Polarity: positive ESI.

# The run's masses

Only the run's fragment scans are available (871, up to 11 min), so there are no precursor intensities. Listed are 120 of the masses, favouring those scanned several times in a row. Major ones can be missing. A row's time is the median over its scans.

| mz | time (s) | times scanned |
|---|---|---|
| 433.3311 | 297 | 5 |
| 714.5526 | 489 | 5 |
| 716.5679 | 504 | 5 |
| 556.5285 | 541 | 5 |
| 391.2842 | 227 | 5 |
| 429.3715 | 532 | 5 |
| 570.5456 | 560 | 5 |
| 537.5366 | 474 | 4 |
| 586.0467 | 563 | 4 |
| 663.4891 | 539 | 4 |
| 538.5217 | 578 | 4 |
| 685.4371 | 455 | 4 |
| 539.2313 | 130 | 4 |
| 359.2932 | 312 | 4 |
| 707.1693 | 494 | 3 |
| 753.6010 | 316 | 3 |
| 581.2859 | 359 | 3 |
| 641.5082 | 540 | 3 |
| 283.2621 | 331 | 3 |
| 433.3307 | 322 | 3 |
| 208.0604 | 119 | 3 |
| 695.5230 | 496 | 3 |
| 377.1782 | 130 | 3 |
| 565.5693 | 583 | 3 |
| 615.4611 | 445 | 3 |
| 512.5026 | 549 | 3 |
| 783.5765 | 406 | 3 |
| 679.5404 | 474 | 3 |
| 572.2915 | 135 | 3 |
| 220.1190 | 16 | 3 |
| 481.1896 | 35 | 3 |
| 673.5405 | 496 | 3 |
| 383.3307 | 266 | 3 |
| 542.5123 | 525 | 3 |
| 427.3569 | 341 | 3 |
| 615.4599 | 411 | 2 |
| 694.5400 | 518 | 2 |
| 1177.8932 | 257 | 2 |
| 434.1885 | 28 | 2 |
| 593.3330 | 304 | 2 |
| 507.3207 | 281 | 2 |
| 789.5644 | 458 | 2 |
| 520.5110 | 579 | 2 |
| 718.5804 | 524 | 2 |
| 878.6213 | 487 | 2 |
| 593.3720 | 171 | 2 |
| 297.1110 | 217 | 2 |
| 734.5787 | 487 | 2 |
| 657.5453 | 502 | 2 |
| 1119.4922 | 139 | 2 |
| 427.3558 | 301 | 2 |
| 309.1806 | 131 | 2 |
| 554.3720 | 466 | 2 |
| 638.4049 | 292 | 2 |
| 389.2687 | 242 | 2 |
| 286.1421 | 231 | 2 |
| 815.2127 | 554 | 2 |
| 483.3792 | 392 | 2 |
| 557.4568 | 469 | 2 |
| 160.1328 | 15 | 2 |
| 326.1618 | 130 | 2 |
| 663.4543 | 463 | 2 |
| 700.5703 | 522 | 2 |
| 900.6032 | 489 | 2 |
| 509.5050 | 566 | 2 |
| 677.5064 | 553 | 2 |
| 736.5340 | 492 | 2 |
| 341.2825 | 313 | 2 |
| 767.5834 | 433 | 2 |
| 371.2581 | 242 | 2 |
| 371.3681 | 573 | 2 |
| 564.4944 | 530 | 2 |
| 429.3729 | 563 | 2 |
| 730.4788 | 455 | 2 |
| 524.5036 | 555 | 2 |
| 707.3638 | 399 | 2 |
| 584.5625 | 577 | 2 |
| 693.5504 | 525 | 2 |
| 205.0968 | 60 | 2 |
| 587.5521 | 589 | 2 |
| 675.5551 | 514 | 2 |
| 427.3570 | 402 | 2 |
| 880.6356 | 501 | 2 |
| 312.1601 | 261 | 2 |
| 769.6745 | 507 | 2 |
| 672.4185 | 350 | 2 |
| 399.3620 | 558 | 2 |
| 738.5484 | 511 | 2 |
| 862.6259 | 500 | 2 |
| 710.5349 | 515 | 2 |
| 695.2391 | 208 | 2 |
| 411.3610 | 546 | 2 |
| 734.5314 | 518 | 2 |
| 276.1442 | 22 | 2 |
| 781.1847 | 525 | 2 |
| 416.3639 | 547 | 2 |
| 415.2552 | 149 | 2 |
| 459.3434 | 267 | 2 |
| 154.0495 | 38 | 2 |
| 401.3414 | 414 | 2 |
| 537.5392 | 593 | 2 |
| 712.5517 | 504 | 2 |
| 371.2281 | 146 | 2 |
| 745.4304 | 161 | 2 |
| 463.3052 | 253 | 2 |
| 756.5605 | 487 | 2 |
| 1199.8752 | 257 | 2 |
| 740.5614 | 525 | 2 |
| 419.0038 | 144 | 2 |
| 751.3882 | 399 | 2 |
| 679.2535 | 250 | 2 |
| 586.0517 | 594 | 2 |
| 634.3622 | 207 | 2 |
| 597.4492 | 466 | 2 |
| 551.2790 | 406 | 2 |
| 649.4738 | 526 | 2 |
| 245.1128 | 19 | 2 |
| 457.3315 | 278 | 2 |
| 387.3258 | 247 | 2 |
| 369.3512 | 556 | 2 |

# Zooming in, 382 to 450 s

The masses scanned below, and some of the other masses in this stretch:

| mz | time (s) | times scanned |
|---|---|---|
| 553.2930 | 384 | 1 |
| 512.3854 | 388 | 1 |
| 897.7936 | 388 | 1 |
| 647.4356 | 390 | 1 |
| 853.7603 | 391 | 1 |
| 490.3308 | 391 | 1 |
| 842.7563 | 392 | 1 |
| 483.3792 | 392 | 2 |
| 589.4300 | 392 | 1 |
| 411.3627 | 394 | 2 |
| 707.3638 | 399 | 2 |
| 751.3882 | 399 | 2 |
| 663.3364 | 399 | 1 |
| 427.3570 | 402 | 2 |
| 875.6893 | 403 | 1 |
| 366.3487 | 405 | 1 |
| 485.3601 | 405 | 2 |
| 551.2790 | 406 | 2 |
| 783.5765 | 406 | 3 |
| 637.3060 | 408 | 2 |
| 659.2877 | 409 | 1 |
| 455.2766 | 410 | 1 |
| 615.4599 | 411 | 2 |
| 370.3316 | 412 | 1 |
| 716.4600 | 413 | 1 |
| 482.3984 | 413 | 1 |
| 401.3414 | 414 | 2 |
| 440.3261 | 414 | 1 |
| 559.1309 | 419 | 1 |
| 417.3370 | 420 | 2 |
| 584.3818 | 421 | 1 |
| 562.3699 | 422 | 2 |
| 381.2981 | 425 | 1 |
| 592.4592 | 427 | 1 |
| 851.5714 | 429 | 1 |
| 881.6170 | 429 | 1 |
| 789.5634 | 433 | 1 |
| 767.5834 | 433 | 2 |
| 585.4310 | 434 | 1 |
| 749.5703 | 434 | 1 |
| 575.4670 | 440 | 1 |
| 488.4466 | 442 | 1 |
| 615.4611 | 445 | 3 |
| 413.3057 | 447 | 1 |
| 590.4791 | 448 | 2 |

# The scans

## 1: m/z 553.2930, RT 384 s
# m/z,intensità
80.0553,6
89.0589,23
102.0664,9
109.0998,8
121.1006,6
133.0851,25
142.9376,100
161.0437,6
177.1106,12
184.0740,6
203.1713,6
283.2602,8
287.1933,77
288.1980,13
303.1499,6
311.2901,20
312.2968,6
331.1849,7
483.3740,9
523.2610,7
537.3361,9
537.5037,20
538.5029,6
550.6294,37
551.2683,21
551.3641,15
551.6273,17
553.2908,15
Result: Fragments with one fitting formula: 89.0589 C4H9O2+. Commonly read as 89.0589 (polyethylene glycol unit), though other structures fit.

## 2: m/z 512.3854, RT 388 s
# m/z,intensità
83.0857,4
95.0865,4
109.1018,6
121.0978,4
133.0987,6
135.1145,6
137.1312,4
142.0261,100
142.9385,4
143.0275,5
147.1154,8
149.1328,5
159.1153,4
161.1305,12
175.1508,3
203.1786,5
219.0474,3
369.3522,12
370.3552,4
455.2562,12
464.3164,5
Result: Ion C29H55NO4P+, likely [M+H]+ of C29H54NO4P; structure open. Estimated probability 0.77. Likely class: Steroids and steroid derivatives.
Structure candidates for C29H54NO4P [M+H]+, most likely first:
CC(C)CCCC(C)C1CCC2C3CCC4CC(OP(=O)(O)OCCN)CCC4(C)C3CCC12C (in silico): 0.16
other: 0.84
Peaks:
369.3522 C27H45+
203.1786 C15H23+
161.1305 C12H17+
149.1328 C11H17+
147.1154 C11H15+
142.0261 C2H9NO4P+
109.1018 C8H13+

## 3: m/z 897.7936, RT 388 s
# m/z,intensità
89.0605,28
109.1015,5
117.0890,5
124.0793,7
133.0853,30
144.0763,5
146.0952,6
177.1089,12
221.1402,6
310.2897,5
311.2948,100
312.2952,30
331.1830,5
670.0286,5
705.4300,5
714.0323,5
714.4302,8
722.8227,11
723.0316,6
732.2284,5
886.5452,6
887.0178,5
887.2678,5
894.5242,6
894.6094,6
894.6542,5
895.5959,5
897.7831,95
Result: Fragments with one fitting formula: 109.1015 C8H13+, 89.0605 C4H9O2+. Commonly read as 89.0605 (polyethylene glycol unit), though other structures fit.

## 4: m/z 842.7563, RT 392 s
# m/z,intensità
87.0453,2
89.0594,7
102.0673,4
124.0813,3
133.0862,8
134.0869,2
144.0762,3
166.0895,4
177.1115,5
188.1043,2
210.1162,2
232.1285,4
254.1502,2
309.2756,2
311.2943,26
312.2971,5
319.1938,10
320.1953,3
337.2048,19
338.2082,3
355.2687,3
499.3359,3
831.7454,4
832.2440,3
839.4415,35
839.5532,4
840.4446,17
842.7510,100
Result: Fragments with one fitting formula: 89.0594 C4H9O2+, 87.0453 C4H7O2+. Commonly read as 89.0594 (polyethylene glycol unit), though other structures fit.

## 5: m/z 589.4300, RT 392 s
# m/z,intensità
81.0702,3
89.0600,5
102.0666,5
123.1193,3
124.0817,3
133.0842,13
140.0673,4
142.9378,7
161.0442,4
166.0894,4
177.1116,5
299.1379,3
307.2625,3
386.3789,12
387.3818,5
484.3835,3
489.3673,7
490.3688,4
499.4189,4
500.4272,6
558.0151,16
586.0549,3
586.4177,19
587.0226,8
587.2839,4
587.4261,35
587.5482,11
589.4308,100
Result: Fragments with one fitting formula: 89.0600 C4H9O2+, 81.0702 C6H9+. Commonly read as 89.0600 (polyethylene glycol unit), though other structures fit.

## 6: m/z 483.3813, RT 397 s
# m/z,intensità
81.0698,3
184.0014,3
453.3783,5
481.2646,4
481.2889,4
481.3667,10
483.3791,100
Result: Tentative composition C30H52NaO3+. This scan alone may not settle the call.

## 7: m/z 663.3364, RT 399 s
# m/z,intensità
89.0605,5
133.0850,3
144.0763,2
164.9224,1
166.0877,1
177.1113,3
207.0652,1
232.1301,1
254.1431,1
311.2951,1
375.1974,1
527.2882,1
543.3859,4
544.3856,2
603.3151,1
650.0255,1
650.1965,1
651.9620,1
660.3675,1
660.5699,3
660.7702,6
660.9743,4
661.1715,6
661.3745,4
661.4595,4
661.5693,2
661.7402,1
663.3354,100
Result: Precursor loses C2H4O2 to 603.3151. Fragments with one fitting formula: 89.0605 C4H9O2+. Commonly read as 89.0605 (polyethylene glycol unit), though other structures fit.

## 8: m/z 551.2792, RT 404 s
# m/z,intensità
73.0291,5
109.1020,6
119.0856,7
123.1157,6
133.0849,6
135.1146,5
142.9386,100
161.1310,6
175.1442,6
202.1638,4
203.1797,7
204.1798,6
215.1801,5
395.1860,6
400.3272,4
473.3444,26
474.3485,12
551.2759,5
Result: Fragments with one fitting formula: 119.0856 C9H11+, 109.1020 C8H13+, 73.0291 C3H5O2+.

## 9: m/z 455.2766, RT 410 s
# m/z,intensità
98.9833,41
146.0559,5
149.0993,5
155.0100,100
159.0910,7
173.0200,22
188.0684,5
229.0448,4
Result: Ion C21H44O8P+, likely [M+H]+ of C21H43O8P; structure open. Estimated probability 0.96.
Peaks:
229.0448 C6H14O7P+
173.0200 C3H10O6P+
155.0100 C3H8O5P+
98.9833 H4O4P+

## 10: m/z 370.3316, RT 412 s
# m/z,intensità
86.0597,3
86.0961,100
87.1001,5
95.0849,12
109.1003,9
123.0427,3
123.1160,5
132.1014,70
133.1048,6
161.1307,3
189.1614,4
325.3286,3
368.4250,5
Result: Ion C22H44NO3+, likely [M+H]+ of C22H43NO3; structure open. Estimated probability 0.97. Likely class: Carboxylic acids and derivatives.
Peaks:
132.1014 C6H14NO2+
123.1160 C9H15+
109.1003 C8H13+
95.0849 C7H11+
86.0961 C5H12N+

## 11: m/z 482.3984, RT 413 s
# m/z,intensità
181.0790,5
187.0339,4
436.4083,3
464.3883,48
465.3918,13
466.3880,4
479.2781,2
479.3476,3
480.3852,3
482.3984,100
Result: Level 4: C32H51NO2 | [M+H]+.
Peaks:
482.3984 C32H52NO2+ precursor
464.3883 C32H50NO+ loss of H2O

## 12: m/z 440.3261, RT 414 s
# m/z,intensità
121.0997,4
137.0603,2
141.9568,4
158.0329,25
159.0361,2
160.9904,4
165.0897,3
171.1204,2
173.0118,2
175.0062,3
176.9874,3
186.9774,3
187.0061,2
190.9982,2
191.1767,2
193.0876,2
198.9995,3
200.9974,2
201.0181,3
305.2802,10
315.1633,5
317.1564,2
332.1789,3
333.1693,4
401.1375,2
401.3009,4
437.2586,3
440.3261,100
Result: Not annotated.

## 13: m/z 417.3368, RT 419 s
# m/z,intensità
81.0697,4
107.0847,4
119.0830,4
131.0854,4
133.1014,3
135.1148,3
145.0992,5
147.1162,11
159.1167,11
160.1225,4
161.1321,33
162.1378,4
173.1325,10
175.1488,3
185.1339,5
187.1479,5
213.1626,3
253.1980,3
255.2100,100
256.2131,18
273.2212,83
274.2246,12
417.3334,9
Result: [M+H]+ of C27H44O3. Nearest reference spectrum Tigogenin, CC1CCC2(OC1)OC1CC3C4CCC5CC(O)CCC5(C)C4CCC3(C)C1C2C; the fit is partial, so an isomer is as likely.
Peaks:
417.3334 C27H45O3+ precursor
273.2212 C19H29O+ loss of C8H16O2
255.2100 C19H27+ loss of C8H18O3
173.1325 C13H17+
161.1321 C12H17+
159.1167 C12H15+
147.1162 C11H15+
145.0992 C11H13+
135.1148 C10H15+
133.1014 C10H13+
131.0854 C10H11+
81.0697 C6H9+

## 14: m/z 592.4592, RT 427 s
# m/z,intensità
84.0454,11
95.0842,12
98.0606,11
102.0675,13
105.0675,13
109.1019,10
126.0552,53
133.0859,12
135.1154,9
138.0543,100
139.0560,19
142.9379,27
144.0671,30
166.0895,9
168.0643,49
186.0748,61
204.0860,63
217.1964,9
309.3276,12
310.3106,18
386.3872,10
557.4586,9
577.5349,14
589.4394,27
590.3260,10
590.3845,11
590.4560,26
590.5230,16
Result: Tentative composition C35H62NO6+. Estimated probability 0.54.
Peaks:
310.3106 C20H40NO+
217.1964 C16H25+
204.0860 C8H14NO5+
186.0748 C8H12NO4+
168.0643 C8H10NO3+
138.0543 C7H8NO2+
135.1154 C10H15+
126.0552 C6H8NO2+
109.1019 C8H13+
98.0606 C5H8NO+
95.0842 C7H11+
84.0454 C4H6NO+

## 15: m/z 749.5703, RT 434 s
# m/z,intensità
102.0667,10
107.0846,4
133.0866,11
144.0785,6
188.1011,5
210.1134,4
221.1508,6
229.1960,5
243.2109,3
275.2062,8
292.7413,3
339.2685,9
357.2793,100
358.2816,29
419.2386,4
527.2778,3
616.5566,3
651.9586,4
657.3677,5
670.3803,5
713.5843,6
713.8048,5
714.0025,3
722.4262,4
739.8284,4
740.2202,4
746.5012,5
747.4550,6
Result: The ion is C48H77O6+. Estimated probability 0.91.
Peaks:
357.2793 C24H37O2+
339.2685 C24H35O+
229.1960 C17H25+
221.1508 C14H21O2+
107.0846 C8H11+

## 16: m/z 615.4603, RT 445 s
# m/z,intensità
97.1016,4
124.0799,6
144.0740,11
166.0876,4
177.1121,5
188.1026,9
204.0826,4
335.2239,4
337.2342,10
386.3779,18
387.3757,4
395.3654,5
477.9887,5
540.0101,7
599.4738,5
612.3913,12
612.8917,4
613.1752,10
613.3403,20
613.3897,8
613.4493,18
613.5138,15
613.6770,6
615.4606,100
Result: Tentative composition C36H64NaO6+. This scan alone may not settle the call.

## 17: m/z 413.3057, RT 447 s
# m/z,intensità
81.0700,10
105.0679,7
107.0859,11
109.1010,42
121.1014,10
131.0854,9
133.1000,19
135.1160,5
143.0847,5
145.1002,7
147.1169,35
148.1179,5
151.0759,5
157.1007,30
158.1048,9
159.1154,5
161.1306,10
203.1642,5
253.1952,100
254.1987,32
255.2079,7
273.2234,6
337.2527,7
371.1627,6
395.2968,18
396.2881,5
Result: The ion is C27H41O3+. Estimated probability 1.00.
Peaks:
395.2968 C27H39O2+ loss of H2O
337.2527 C24H33O+ loss of C3H8O2
273.2234 C19H29O+ loss of C8H12O2
255.2079 C19H27+ loss of C8H14O3
253.1952 C19H25+ loss of C8H16O3
203.1642 C11H23O3+
161.1306 C12H17+
159.1154 C12H15+
157.1007 C12H13+
151.0759 C9H11O2+
147.1169 C11H15+
145.1002 C11H13+
143.0847 C11H11+
135.1160 C10H15+
133.1000 C10H13+
131.0854 C10H11+
121.1014 C9H13+
109.1010 C8H13+
107.0859 C8H11+
105.0679 C8H9+
81.0700 C6H9+

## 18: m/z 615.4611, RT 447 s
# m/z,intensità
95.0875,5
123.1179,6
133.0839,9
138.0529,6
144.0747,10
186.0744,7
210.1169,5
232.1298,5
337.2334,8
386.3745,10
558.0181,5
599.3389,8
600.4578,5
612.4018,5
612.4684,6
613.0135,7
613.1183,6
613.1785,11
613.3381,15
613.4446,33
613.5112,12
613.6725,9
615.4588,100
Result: Tentative composition C36H64NaO6+. This scan alone may not settle the call.

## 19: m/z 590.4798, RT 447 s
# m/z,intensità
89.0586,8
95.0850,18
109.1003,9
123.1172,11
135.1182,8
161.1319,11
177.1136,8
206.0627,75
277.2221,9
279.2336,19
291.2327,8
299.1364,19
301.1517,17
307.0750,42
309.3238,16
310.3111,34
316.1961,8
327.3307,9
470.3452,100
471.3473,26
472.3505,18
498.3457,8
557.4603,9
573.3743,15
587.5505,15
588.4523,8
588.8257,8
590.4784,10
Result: Tentative composition C36H64NO5+. This ion alone may not settle the call. Some main peaks are unassigned, so the spectrum may be mixed.

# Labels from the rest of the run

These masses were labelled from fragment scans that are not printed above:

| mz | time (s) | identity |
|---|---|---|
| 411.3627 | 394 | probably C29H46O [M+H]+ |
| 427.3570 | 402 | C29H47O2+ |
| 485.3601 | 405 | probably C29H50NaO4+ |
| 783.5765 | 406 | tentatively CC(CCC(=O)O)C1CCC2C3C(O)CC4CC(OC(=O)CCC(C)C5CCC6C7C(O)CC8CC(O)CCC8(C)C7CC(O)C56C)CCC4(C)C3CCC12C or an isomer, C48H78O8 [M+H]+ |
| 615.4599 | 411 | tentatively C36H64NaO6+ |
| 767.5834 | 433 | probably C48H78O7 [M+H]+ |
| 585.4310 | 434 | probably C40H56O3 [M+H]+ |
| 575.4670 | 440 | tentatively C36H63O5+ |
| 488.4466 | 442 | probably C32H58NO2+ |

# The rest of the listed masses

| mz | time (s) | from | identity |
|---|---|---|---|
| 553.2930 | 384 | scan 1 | unlabelled |
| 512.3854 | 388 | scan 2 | probably C29H54NO4P [M+H]+ |
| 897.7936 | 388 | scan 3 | unlabelled |
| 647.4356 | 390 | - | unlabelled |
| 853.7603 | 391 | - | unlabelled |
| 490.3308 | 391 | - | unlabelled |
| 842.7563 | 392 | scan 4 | unlabelled |
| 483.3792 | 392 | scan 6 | tentatively C30H52NaO3+ |
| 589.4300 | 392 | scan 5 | unlabelled |
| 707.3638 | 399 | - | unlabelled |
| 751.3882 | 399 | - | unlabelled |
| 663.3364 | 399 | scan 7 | unlabelled |
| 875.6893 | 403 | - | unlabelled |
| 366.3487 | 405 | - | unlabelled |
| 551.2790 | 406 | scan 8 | unlabelled |
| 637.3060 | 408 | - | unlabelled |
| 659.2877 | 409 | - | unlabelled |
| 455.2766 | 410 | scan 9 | probably C21H43O8P [M+H]+ |
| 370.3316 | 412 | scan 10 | probably C22H43NO3 [M+H]+ |
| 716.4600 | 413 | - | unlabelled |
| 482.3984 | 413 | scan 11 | probably C32H51NO2 [M+H]+ |
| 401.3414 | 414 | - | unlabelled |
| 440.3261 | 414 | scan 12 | unlabelled |
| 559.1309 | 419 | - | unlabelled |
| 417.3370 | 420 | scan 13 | tentatively Tigogenin or an isomer, C27H44O3 [M+H]+ |
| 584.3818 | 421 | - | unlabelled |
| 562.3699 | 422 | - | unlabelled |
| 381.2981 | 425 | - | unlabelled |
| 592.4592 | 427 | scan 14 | tentatively C35H62NO6+ |
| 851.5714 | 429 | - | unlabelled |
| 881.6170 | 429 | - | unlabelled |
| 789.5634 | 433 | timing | probably [M+Na]+ of the molecule that gives 767.5834 (C48H78O7) |
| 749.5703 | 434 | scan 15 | C48H77O6+ |
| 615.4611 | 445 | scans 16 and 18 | tentatively C36H64NaO6+ |
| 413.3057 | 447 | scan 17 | C27H41O3+ |
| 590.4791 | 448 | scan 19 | tentatively C36H64NO5+ (the spectrum may be mixed) |

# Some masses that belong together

- At 433 s, 2 masses probably come from one molecule, C48H78O7: 767.5834 [M+H]+ and 789.5634 [M+Na]+.